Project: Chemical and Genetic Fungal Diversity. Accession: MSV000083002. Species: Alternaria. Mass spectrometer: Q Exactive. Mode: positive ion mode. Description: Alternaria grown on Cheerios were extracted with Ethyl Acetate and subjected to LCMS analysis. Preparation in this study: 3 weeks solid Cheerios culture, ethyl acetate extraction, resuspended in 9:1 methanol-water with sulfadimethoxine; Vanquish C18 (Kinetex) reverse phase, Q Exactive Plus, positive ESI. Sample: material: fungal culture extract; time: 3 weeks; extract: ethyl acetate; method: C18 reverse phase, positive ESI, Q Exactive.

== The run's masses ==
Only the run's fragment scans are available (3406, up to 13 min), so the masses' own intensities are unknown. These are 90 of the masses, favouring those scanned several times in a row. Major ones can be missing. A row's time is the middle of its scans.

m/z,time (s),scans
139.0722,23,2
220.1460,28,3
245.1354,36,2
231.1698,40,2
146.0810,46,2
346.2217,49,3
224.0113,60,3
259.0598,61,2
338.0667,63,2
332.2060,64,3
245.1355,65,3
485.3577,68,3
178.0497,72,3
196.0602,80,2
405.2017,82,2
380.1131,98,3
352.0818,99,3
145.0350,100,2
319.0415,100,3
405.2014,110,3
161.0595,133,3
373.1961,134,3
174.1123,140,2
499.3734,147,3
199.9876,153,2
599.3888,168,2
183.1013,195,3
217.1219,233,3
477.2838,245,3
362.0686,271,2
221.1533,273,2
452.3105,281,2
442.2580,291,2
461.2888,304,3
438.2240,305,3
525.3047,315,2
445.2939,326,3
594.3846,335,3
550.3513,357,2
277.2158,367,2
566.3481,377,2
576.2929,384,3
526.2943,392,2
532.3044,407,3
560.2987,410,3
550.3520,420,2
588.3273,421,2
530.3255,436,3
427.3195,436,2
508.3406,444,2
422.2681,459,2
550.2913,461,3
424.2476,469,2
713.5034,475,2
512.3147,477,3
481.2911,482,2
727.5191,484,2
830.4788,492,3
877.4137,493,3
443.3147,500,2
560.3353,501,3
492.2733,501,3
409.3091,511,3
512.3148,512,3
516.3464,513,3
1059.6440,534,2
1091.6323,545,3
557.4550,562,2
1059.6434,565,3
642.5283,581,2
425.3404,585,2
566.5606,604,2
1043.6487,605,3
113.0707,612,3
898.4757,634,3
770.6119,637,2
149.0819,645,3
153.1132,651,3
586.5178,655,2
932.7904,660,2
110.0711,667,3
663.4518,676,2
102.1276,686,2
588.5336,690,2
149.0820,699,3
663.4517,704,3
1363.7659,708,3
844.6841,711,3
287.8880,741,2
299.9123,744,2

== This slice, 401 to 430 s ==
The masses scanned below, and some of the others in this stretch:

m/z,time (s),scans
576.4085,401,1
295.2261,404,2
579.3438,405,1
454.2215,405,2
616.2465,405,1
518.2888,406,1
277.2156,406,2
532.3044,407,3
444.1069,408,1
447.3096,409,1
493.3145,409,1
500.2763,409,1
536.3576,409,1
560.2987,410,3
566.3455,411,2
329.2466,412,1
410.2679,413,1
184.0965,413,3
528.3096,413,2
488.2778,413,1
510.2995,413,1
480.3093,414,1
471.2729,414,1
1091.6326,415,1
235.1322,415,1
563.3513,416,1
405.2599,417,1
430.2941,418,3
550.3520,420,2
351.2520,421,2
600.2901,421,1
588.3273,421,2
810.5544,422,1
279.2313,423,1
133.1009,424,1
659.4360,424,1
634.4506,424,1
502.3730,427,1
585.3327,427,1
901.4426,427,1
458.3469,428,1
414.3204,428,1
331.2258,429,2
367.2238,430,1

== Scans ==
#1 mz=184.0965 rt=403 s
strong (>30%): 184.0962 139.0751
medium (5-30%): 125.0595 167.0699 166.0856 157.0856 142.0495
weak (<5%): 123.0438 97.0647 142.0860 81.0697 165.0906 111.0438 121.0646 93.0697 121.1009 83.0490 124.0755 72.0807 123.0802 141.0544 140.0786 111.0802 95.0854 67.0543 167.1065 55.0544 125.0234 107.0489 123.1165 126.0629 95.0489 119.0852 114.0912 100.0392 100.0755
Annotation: C9H14NO3+; most likely C9H13NO3 as [M+H]+. No structure assigned. (p = 0.91).
Possible structures for C9H13NO3 [M+H]+ (probability):
3-Aipta, CC(=O)C1=C(O)C(C(C)C)NC1=O (15%)
none of these (85%)
Fragment ions:
55.0544: C4H7+ loss of C5H7NO3
67.0543: C5H7+ loss of C4H7NO3
72.0807: C4H10N+ loss of C5H4O3
81.0697: C6H9+ loss of C3H5NO3
83.0490: C5H7O+ loss of C4H7NO2
93.0697: C7H9+ loss of C2H5NO3
95.0854: C7H11+ loss of C2H3NO3
97.0647: C6H9O+ loss of C3H5NO2
107.0489: C7H7O+ loss of C2H7NO2
111.0438: C6H7O2+ loss of C3H7NO
111.0802: C7H11O+ loss of C2H3NO2
121.0646: C8H9O+ loss of CH5NO2
123.0438: C7H7O2+ loss of C2H7NO
123.0802: C8H11O+ loss of CH3NO2
124.0755: C7H10NO+ loss of C2H4O2
125.0234: C6H5O3+ loss of C3H9N
125.0595: C7H9O2+ loss of C2H5NO
139.0751: C8H11O2+ loss of CH3NO
141.0544: C7H9O3+ loss of C2H5N
142.0495: C6H8NO3+ loss of C3H6
142.0860: C7H12NO2+ loss of C2H2O
157.0856: C8H13O3+ loss of HCN
166.0856: C9H12NO2+ loss of H2O
167.0699: C9H11O3+ loss of NH3
184.0962: C9H14NO3+ (precursor)

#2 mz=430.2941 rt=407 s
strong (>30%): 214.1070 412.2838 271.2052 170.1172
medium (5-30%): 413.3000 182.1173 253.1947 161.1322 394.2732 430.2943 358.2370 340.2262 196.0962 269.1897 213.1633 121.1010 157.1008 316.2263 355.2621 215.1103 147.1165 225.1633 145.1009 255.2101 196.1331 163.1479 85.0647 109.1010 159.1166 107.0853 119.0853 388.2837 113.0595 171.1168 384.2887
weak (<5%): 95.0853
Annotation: C26H39NO4, [M+H]+: CCC(C)c1c(O)c(C(=O)C2C3C(C)CC(C)CC3C=CC2C2(C)OC2C)c(O)n1C or an isomer (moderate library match).
Fragment ions:
95.0853: C7H11+
107.0853: C8H11+
109.1010: C8H13+
119.0853: C9H11+
145.1009: C11H13+
147.1165: C11H15+
159.1166: C12H15+
161.1322: C12H17+
163.1479: C12H19+
170.1172: C9H16NO2+
171.1168: C13H15+
182.1173: C10H16NO2+
196.0962: C10H14NO3+
196.1331: C11H18NO2+
213.1633: C16H21+
214.1070: C10H16NO4+
225.1633: C17H21+
316.2263: C20H30NO2+ loss of C6H10O2
340.2262: C22H30NO2+ loss of C4H10O2
358.2370: C22H32NO3+ loss of C4H8O
384.2887: C25H38NO2+ loss of CH2O2
388.2837: C24H38NO3+ loss of C2H2O
394.2732: C26H36NO2+ loss of 2 H2O
412.2838: C26H38NO3+ loss of H2O
430.2943: C26H40NO4+ (precursor)

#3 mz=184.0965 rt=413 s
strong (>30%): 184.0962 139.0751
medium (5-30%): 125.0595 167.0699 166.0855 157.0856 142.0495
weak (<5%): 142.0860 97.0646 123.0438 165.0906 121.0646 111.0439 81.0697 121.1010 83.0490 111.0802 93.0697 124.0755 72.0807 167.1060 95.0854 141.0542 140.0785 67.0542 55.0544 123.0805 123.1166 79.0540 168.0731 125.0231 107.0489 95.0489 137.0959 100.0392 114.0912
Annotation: C9H14NO3+; most likely C9H13NO3 as [M+H]+. No structure assigned. (p = 0.93).
Possible structures for C9H13NO3 [M+H]+ (probability):
3-Aipta, CC(=O)C1=C(O)C(C(C)C)NC1=O (20%)
none of these (80%)
Fragment ions:
55.0544: C4H7+ loss of C5H7NO3
67.0542: C5H7+ loss of C4H7NO3
72.0807: C4H10N+ loss of C5H4O3
81.0697: C6H9+ loss of C3H5NO3
83.0490: C5H7O+ loss of C4H7NO2
93.0697: C7H9+ loss of C2H5NO3
95.0854: C7H11+ loss of C2H3NO3
97.0646: C6H9O+ loss of C3H5NO2
111.0439: C6H7O2+ loss of C3H7NO
111.0802: C7H11O+ loss of C2H3NO2
121.0646: C8H9O+ loss of CH5NO2
123.0438: C7H7O2+ loss of C2H7NO
123.0805: C8H11O+ loss of CH3NO2
124.0755: C7H10NO+ loss of C2H4O2
125.0595: C7H9O2+ loss of C2H5NO
139.0751: C8H11O2+ loss of CH3NO
141.0542: C7H9O3+ loss of C2H5N
142.0495: C6H8NO3+ loss of C3H6
142.0860: C7H12NO2+ loss of C2H2O
157.0856: C8H13O3+ loss of HCN
166.0855: C9H12NO2+ loss of H2O
167.0699: C9H11O3+ loss of NH3
184.0962: C9H14NO3+ (precursor)

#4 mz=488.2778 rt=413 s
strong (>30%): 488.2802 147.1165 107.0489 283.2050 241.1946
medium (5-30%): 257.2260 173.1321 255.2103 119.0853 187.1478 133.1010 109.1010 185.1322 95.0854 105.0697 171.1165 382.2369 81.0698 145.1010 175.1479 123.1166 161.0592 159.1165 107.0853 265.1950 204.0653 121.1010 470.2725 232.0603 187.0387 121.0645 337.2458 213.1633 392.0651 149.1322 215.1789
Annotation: C31H38NO4+; most likely C31H37NO4 as [M+H]+. No structure assigned. (p = 0.82).
Possible structures for C31H37NO4 [M+H]+ (probability):
Pyrrocidine A, C=CC1C=C(C)C2C3C(Oc4ccc(cc4)CC4(O)C=C(C(=O)N4)C(=O)C13)C1C(C)CC(C)CC21C (9%)
C=CC1C=C(C)C2C3C(Oc4ccc(cc4)CC4C(=O)NC(=O)C4C(=O)C13)C1C(C)CC(C)CC21C (in silico) (7%)
none of these (84%)
Fragment ions:
81.0698: C6H9+
95.0854: C7H11+
105.0697: C8H9+
107.0489: C7H7O+
107.0853: C8H11+
109.1010: C8H13+
119.0853: C9H11+
121.0645: C8H9O+
123.1166: C9H15+
133.1010: C10H13+
145.1010: C11H13+
147.1165: C11H15+
149.1322: C11H17+
159.1165: C12H15+
161.0592: C10H9O2+
171.1165: C13H15+
173.1321: C13H17+
175.1479: C13H19+
185.1322: C14H17+
187.0387: C11H7O3+
187.1478: C14H19+
204.0653: C11H10NO3+
213.1633: C16H21+
215.1789: C16H23+
232.0603: C12H10NO4+
241.1946: C18H25+
255.2103: C19H27+
257.2260: C19H29+
265.1950: C20H25+
283.2050: C20H27O+
382.2369: C24H32NO3+ loss of C7H6O
488.2802: C31H38NO4+ (precursor)

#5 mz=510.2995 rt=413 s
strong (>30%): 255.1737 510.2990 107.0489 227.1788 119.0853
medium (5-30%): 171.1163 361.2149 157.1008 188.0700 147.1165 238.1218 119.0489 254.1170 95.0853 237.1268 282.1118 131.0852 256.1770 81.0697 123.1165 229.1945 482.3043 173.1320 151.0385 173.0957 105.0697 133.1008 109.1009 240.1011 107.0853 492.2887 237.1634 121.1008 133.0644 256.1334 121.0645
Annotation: The ion is C34H40NO3+. Another ion of the same compound would help confirm this. (p = 0.92).
Fragment ions:
81.0697: C6H9+
95.0853: C7H11+
105.0697: C8H9+
107.0489: C7H7O+
107.0853: C8H11+
109.1009: C8H13+
119.0489: C8H7O+
119.0853: C9H11+
121.0645: C8H9O+
123.1165: C9H15+
131.0852: C10H11+
133.0644: C9H9O+
133.1008: C10H13+
147.1165: C11H15+
151.0385: C8H7O3+
157.1008: C12H13+
171.1163: C13H15+
173.0957: C12H13O+
173.1320: C13H17+
188.0700: C11H10NO2+
227.1788: C17H23+
229.1945: C17H25+
237.1268: C17H17O+
237.1634: C18H21+
238.1218: C16H16NO+
240.1011: C15H14NO2+
254.1170: C16H16NO2+
255.1737: C18H23O+
256.1334: C16H18NO2+
282.1118: C17H16NO3+
361.2149: C25H29O2+ loss of C9H11NO
482.3043: C33H40NO2+ loss of CO
492.2887: C34H38NO2+ loss of H2O
510.2990: C34H40NO3+ (precursor)

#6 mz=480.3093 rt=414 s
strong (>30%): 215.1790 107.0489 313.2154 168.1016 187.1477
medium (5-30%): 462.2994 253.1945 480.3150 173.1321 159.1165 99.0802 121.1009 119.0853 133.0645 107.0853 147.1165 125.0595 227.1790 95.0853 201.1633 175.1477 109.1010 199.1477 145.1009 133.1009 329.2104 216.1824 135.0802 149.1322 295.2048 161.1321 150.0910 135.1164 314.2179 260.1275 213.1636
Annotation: The ion is C30H42NO4+. (p = 0.99).
Fragment ions:
95.0853: C7H11+
99.0802: C6H11O+
107.0489: C7H7O+
107.0853: C8H11+
109.1010: C8H13+
119.0853: C9H11+
125.0595: C7H9O2+
133.0645: C9H9O+
133.1009: C10H13+
135.0802: C9H11O+
135.1164: C10H15+
145.1009: C11H13+
147.1165: C11H15+
149.1322: C11H17+
150.0910: C9H12NO+
159.1165: C12H15+
161.1321: C12H17+
168.1016: C9H14NO2+
173.1321: C13H17+
175.1477: C13H19+
187.1477: C14H19+
199.1477: C15H19+
201.1633: C15H21+
213.1636: C16H21+
215.1790: C16H23+
227.1790: C17H23+
253.1945: C19H25+
260.1275: C15H18NO3+
295.2048: C21H27O+ loss of C9H15NO3
313.2154: C21H29O2+ loss of C9H13NO2
329.2104: C21H29O3+ loss of C9H13NO
462.2994: C30H40NO3+ loss of H2O
480.3150: C30H42NO4+ (precursor)

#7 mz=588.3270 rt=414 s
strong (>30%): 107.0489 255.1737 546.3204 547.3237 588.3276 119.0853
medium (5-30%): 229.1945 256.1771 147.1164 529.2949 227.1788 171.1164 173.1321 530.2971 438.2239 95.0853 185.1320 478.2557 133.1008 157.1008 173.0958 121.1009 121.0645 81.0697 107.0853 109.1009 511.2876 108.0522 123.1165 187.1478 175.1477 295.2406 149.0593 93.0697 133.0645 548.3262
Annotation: Low-mass fragments fit 173.1321 C13H17+, 171.1164 C13H15+, 157.1008 C12H13+, 147.1164 C11H15+, 133.1008 C10H13+, 123.1165 C9H15+, 121.0645 C8H9O+, 119.0853 C9H11+, 109.1009 C8H13+, 107.0853 C8H11+, 107.0489 C7H7O+, 95.0853 C7H11+, 93.0697 C7H9+, 81.0697 C6H9+. No confident formula. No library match.

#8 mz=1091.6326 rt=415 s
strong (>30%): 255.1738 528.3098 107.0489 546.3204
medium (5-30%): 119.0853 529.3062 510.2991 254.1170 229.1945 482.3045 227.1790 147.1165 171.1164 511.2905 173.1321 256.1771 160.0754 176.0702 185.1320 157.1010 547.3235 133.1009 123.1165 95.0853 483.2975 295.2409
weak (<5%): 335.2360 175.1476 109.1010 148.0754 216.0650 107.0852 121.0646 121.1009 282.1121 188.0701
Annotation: Low-mass fragments fit 173.1321 C13H17+, 171.1164 C13H15+, 157.1010 C12H13+, 147.1165 C11H15+, 133.1009 C10H13+, 123.1165 C9H15+, 119.0853 C9H11+, 107.0489 C7H7O+, 95.0853 C7H11+. No confident formula. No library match.

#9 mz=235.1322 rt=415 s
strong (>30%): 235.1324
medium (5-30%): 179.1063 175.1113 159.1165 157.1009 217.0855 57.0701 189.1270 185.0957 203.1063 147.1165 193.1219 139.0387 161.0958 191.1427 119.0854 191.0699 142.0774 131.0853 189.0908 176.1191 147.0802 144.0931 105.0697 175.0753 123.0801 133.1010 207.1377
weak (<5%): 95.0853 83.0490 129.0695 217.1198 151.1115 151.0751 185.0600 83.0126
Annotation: The ion is C14H19O3+. (p = 1.00). Class: Pyrans.
Fragment ions:
57.0701: C4H9+ loss of C10H10O3
83.0126: C4H3O2+ loss of C10H16O
83.0490: C5H7O+ loss of C9H12O2
95.0853: C7H11+ loss of C7H8O3
105.0697: C8H9+ loss of C6H10O3
119.0854: C9H11+ loss of C5H8O3
123.0801: C8H11O+ loss of C6H8O2
129.0695: C10H9+ loss of C4H10O3
131.0853: C10H11+ loss of C4H8O3
133.1010: C10H13+ loss of C4H6O3
139.0387: C7H7O3+ loss of C7H12
142.0774: C11H10+•
144.0931: C11H12+•
147.0802: C10H11O+ loss of C4H8O2
147.1165: C11H15+ loss of C3H4O3
151.0751: C9H11O2+ loss of C5H8O
151.1115: C10H15O+ loss of C4H4O2
157.1009: C12H13+ loss of C2H6O3
159.1165: C12H15+ loss of C2H4O3
161.0958: C11H13O+ loss of C3H6O2
175.0753: C11H11O2+ loss of C3H8O
175.1113: C12H15O+ loss of C2H4O2
176.1191: C12H16O+•
179.1063: C11H15O2+ loss of C3H4O
185.0957: C13H13O+
189.0908: C12H13O2+ loss of C2H6O
189.1270: C13H17O+ loss of CH2O2
191.0699: C11H11O3+ loss of C3H8
191.1427: C13H19O+ loss of CO2
193.1219: C12H17O2+ loss of C2H2O
203.1063: C13H15O2+ loss of CH4O
207.1377: C13H19O2+ loss of CO
235.1324: C14H19O3+ (precursor)

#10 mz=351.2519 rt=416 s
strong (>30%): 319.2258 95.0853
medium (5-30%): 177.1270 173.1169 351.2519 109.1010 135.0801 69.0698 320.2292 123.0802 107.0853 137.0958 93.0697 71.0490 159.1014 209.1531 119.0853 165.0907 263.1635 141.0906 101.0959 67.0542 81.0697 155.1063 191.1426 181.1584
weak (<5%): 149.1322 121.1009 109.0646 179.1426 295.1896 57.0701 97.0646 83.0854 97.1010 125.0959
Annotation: C21H35O4+; most likely C21H34O4 as [M+H]+. No structure assigned. (p = 0.81).
Fragment ions:
67.0542: C5H7+
69.0698: C5H9+
71.0490: C4H7O+
81.0697: C6H9+
93.0697: C7H9+
95.0853: C7H11+
101.0959: C6H13O+
107.0853: C8H11+
109.0646: C7H9O+
109.1010: C8H13+
119.0853: C9H11+
123.0802: C8H11O+
135.0801: C9H11O+
137.0958: C9H13O+
141.0906: C8H13O2+
149.1322: C11H17+
155.1063: C9H15O2+ loss of C12H20O2
159.1014: C8H15O3+ loss of C13H20O
165.0907: C10H13O2+ loss of C11H22O2
173.1169: C9H17O3+ loss of C12H18O
177.1270: C12H17O+ loss of C9H18O3
179.1426: C12H19O+ loss of C9H16O3
181.1584: C12H21O+ loss of C9H14O3
191.1426: C13H19O+ loss of C8H16O3
209.1531: C13H21O2+ loss of C8H14O2
263.1635: C16H23O3+ loss of C5H12O
319.2258: C20H31O3+ loss of CH4O
351.2519: C21H35O4+ (precursor)

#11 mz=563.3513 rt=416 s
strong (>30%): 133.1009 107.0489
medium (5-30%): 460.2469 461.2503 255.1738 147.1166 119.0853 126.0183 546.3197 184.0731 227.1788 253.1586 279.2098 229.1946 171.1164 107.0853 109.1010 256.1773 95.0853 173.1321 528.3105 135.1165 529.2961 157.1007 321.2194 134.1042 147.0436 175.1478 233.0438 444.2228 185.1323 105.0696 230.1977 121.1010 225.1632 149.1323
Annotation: Low-mass fragments fit 173.1321 C13H17+, 171.1164 C13H15+, 157.1007 C12H13+, 149.1323 C11H17+, 147.1166 C11H15+, 135.1165 C10H15+, 133.1009 C10H13+, 126.0183 C5H4NO3+, 119.0853 C9H11+, 109.1010 C8H13+, 107.0853 C8H11+, 107.0489 C7H7O+, 105.0696 C8H9+, 95.0853 C7H11+. Ranked ion formulas (unconfirmed): C27H51N2O10+ 0.08. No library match.

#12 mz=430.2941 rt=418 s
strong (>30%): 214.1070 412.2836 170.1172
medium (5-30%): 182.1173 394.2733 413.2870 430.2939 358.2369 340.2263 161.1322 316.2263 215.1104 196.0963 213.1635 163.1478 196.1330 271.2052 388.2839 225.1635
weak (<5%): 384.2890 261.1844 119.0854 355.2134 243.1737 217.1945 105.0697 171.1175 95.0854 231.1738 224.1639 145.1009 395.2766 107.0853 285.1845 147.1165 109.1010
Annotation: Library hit: CCC(C)c1c(O)c(C(=O)C2C3C(C)CC(C)CC3C=CC2C2(C)OC2C)c(O)n1C; C26H39NO4; [M+H]+.
Fragment ions:
95.0854: C7H11+
105.0697: C8H9+
107.0853: C8H11+
109.1010: C8H13+
119.0854: C9H11+
145.1009: C11H13+
147.1165: C11H15+
161.1322: C12H17+
163.1478: C12H19+
170.1172: C9H16NO2+ (*c1c(O)c(C(C)CC)n(C)c1O)
171.1175: C13H15+
182.1173: C10H16NO2+
196.0963: C10H14NO3+ (*C(=O)c1c(O)c(C(C)CC)n(C)c1O)
196.1330: C11H18NO2+
213.1635: C16H21+
214.1070: C10H16NO4+
217.1945: C16H25+
224.1639: C13H22NO2+
225.1635: C17H21+
231.1738: C16H23O+ loss of C10H17NO3
243.1737: C17H23O+ loss of C9H17NO3
261.1844: C17H25O2+ (*C(=O)C1C2C(C)CC(C)CC2C=CC1C1(C)OC1C)
285.1845: C19H25O2+ loss of C7H15NO2
316.2263: C20H30NO2+ loss of C6H10O2
340.2263: C22H30NO2+ loss of C4H10O2
358.2369: C22H32NO3+ (*C1C=CC2CC(C)CC(C)C2C1C(=O)c1c(O)c(C(C)CC)n(C)c1O)
384.2890: C25H38NO2+ loss of CH2O2
388.2839: C24H38NO3+ loss of C2H2O
394.2733: C26H36NO2+ loss of 2 H2O
412.2836: C26H38NO3+ loss of H2O
430.2939: C26H40NO4+ (precursor)

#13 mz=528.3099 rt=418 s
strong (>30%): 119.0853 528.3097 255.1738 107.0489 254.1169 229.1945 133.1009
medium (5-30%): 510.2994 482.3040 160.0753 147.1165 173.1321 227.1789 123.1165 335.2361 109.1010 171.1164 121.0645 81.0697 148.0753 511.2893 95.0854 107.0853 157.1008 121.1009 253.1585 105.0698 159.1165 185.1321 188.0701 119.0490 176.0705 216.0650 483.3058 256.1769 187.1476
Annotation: The ion is C34H42NO4+. (p = 0.99).
Possible structures for C34H41NO4 [M+H]+ (probability):
CC1=CC2(C)C3C(=O)C45C(=O)NC(O)(Cc6ccc(cc6)OC6C7C(C)CC(C)CC7C1C63)C4CC=C(C)C25 (8%)
Phomapyrrolidone B, CC1=CC2(C)C(=C(C)C3C4CC(C)CC(C)C4C4Oc5ccc(cc5)CC5C(O)=NC(=O)C5C(=O)C2C43)C1C (6%)
CC1=CC2(C)C(=C(C)C3C4CC(C)CC(C)C4C4Oc5ccc(cc5)CC5(O)C=C(C(=O)C2C43)C(O)=N5)C1C (5%)
none of these (81%)
Fragment ions:
81.0697: C6H9+
95.0854: C7H11+
105.0698: C8H9+
107.0489: C7H7O+
107.0853: C8H11+
109.1010: C8H13+
119.0490: C8H7O+
119.0853: C9H11+
121.0645: C8H9O+
123.1165: C9H15+
133.1009: C10H13+
147.1165: C11H15+
148.0753: C9H10NO+
157.1008: C12H13+
159.1165: C12H15+
160.0753: C10H10NO+
171.1164: C13H15+
173.1321: C13H17+
176.0705: C10H10NO2+
185.1321: C14H17+
187.1476: C14H19+
188.0701: C11H10NO2+
216.0650: C12H10NO3+
227.1789: C17H23+
229.1945: C17H25+
253.1585: C18H21O+
254.1169: C16H16NO2+
255.1738: C18H23O+
335.2361: C24H31O+ loss of C10H11NO3
482.3040: C33H40NO2+ loss of CH2O2
510.2994: C34H40NO3+ loss of H2O
528.3097: C34H42NO4+ (precursor)

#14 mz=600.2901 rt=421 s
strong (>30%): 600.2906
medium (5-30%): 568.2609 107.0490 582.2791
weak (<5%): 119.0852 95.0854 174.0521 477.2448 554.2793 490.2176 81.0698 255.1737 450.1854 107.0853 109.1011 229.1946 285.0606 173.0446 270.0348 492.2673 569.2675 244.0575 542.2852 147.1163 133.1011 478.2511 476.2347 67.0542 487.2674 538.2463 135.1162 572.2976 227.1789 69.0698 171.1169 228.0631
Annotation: Level 4: C30H36F3N7O3 | [M+H]+.
Fragment ions:
67.0542: C5H7+
69.0698: C5H9+
81.0698: C6H9+
95.0854: C7H11+
107.0490: C7H7O+
107.0853: C8H11+
109.1011: C8H13+
119.0852: C9H11+
135.1162: C10H15+
147.1163: C11H15+
229.1946: C17H25+
487.2674: C27H34F3N4O+ loss of C3H3N3O2
542.2852: C28H35F3N7O+ loss of C2H2O2
554.2793: C29H36F2N6O3+•
568.2609: C29H33F3N7O2+ loss of CH4O
582.2791: C30H35F3N7O2+ loss of H2O
600.2906: C30H37F3N7O3+ (precursor)

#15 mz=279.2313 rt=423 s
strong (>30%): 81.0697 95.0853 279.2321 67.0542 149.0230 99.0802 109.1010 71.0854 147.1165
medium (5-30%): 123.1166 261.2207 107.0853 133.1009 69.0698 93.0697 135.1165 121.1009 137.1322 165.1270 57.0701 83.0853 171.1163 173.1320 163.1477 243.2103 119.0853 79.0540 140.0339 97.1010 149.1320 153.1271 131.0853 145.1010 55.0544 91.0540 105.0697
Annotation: The ion is C18H31O2+. (p = 1.00). Class: Fatty Acyls.
Fragment ions:
55.0544: C4H7+
57.0701: C4H9+
67.0542: C5H7+
69.0698: C5H9+
71.0854: C5H11+
79.0540: C6H7+
81.0697: C6H9+ loss of C12H22O2
83.0853: C6H11+ loss of C12H20O2
91.0540: C7H7+ loss of C11H24O2
93.0697: C7H9+ loss of C11H22O2
95.0853: C7H11+ loss of C11H20O2
97.1010: C7H13+ loss of C11H18O2
99.0802: C6H11O+ loss of C12H20O
105.0697: C8H9+ loss of C10H22O2
107.0853: C8H11+ loss of C10H20O2
109.1010: C8H13+ loss of C10H18O2
119.0853: C9H11+ loss of C9H20O2
123.1166: C9H15+ loss of C9H16O2
131.0853: C10H11+
133.1009: C10H13+ loss of C8H18O2
135.1165: C10H15+ loss of C8H16O2
137.1322: C10H17+ loss of C8H14O2
145.1010: C11H13+
147.1165: C11H15+ loss of C7H16O2
149.1320: C11H17+ loss of C7H14O2
153.1271: C10H17O+ loss of C8H14O
163.1477: C12H19+ loss of C6H12O2
165.1270: C11H17O+ loss of C7H14O
243.2103: C18H27+ loss of 2 H2O
261.2207: C18H29O+ loss of H2O
279.2321: C18H31O2+ (precursor)

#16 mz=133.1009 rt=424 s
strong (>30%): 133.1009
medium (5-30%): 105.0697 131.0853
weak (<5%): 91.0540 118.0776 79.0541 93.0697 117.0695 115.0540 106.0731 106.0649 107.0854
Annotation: The ion is C10H13+. (p = 1.00). Class: Benzene and substituted derivatives. May be an in-source fragment.
Fragment ions:
79.0541: C6H7+ loss of C4H6
91.0540: C7H7+ loss of C3H6
93.0697: C7H9+ loss of C3H4
105.0697: C8H9+ loss of C2H4
117.0695: C9H9+ loss of CH4
133.1009: C10H13+ (precursor)

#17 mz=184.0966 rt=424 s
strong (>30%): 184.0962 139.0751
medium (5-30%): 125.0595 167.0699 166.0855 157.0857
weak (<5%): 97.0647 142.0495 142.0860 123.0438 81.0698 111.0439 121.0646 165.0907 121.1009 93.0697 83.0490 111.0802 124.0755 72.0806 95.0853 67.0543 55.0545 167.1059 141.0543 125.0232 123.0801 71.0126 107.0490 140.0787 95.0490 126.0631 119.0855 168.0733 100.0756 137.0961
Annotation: C9H14NO3+; most likely C9H13NO3 as [M+H]+. No structure assigned. (p = 0.91).
Possible structures for C9H13NO3 [M+H]+ (probability):
3-Aipta, CC(=O)C1=C(O)C(C(C)C)NC1=O (15%)
none of these (85%)
Fragment ions:
55.0545: C4H7+ loss of C5H7NO3
67.0543: C5H7+ loss of C4H7NO3
71.0126: C3H3O2+ loss of C6H11NO
72.0806: C4H10N+ loss of C5H4O3
81.0698: C6H9+ loss of C3H5NO3
83.0490: C5H7O+ loss of C4H7NO2
93.0697: C7H9+ loss of C2H5NO3
95.0853: C7H11+ loss of C2H3NO3
97.0647: C6H9O+ loss of C3H5NO2
111.0439: C6H7O2+ loss of C3H7NO
111.0802: C7H11O+ loss of C2H3NO2
121.0646: C8H9O+ loss of CH5NO2
123.0438: C7H7O2+ loss of C2H7NO
123.0801: C8H11O+ loss of CH3NO2
124.0755: C7H10NO+ loss of C2H4O2
125.0232: C6H5O3+ loss of C3H9N
125.0595: C7H9O2+ loss of C2H5NO
139.0751: C8H11O2+ loss of CH3NO
141.0543: C7H9O3+ loss of C2H5N
142.0495: C6H8NO3+ loss of C3H6
142.0860: C7H12NO2+ loss of C2H2O
157.0857: C8H13O3+ loss of HCN
166.0855: C9H12NO2+ loss of H2O
167.0699: C9H11O3+ loss of NH3
184.0962: C9H14NO3+ (precursor)

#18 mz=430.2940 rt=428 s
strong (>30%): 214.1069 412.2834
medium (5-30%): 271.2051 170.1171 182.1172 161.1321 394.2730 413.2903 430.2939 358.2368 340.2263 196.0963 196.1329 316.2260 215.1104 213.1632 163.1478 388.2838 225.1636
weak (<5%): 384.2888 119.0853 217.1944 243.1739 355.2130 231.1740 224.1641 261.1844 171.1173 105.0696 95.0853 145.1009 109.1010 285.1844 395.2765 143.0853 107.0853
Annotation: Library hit: CCC(C)c1c(O)c(C(=O)C2C3C(C)CC(C)CC3C=CC2C2(C)OC2C)c(O)n1C; C26H39NO4; [M+H]+.
Fragment ions:
95.0853: C7H11+
105.0696: C8H9+
107.0853: C8H11+
109.1010: C8H13+
119.0853: C9H11+
143.0853: C11H11+
145.1009: C11H13+
161.1321: C12H17+
163.1478: C12H19+
170.1171: C9H16NO2+ (*c1c(O)c(C(C)CC)n(C)c1O)
171.1173: C13H15+
182.1172: C10H16NO2+
196.0963: C10H14NO3+ (*C(=O)c1c(O)c(C(C)CC)n(C)c1O)
196.1329: C11H18NO2+
213.1632: C16H21+
214.1069: C10H16NO4+
217.1944: C16H25+
224.1641: C13H22NO2+
225.1636: C17H21+
231.1740: C16H23O+ loss of C10H17NO3
243.1739: C17H23O+ loss of C9H17NO3
261.1844: C17H25O2+ (*C(=O)C1C2C(C)CC(C)CC2C=CC1C1(C)OC1C)
285.1844: C19H25O2+ loss of C7H15NO2
316.2260: C20H30NO2+ loss of C6H10O2
340.2263: C22H30NO2+ loss of C4H10O2
358.2368: C22H32NO3+ (*C1C=CC2CC(C)CC(C)C2C1C(=O)c1c(O)c(C(C)CC)n(C)c1O)
384.2888: C25H38NO2+ loss of CH2O2
388.2838: C24H38NO3+ loss of C2H2O
394.2730: C26H36NO2+ loss of 2 H2O
412.2834: C26H38NO3+ loss of H2O
430.2939: C26H40NO4+ (precursor)

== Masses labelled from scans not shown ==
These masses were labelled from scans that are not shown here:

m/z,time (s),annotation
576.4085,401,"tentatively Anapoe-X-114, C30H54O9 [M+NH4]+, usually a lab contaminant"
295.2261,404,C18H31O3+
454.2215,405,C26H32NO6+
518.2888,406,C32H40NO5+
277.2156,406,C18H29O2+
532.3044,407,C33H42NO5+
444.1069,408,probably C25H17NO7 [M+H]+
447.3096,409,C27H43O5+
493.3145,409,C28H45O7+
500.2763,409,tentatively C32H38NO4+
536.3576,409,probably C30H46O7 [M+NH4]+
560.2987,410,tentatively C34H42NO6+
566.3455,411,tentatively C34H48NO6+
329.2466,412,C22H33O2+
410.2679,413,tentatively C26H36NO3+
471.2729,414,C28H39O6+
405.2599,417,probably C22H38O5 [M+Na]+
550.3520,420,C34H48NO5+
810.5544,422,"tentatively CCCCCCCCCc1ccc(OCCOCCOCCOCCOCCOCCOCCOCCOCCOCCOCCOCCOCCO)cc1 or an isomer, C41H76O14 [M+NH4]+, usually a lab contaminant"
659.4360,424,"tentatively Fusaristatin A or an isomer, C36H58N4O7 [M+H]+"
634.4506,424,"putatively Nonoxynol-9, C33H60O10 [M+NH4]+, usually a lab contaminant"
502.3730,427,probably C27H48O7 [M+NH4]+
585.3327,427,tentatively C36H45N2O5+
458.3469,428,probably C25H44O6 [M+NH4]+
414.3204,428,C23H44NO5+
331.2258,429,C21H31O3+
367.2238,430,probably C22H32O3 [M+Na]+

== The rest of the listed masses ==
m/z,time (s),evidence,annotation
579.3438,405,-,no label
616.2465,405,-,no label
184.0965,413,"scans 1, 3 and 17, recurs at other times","probably C9H13NO3 [M+H]+ (perhaps background, or a peak's tail)"
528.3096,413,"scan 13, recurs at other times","C34H42NO4+ (perhaps background, or a peak's tail)"
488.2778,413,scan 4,probably C31H37NO4 [M+H]+
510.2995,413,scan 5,probably C34H40NO3+
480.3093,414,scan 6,C30H42NO4+
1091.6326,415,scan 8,no label
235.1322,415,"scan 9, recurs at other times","C14H19O3+ (perhaps background, or a peak's tail)"
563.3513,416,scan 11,no label
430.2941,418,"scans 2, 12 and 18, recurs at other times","putatively CCC(C)c1c(O)c(C(=O)C2C3C(C)CC(C)CC3C=CC2C2(C)OC2C)c(O)n1C, C26H39NO4 [M+H]+ (perhaps background, or a peak's tail)"
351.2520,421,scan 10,probably C21H34O4 [M+H]+
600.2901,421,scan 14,probably C30H36F3N7O3 [M+H]+
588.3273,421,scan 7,no label
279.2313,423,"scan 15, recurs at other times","C18H31O2+ (perhaps background, or a peak's tail)"
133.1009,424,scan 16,C10H13+
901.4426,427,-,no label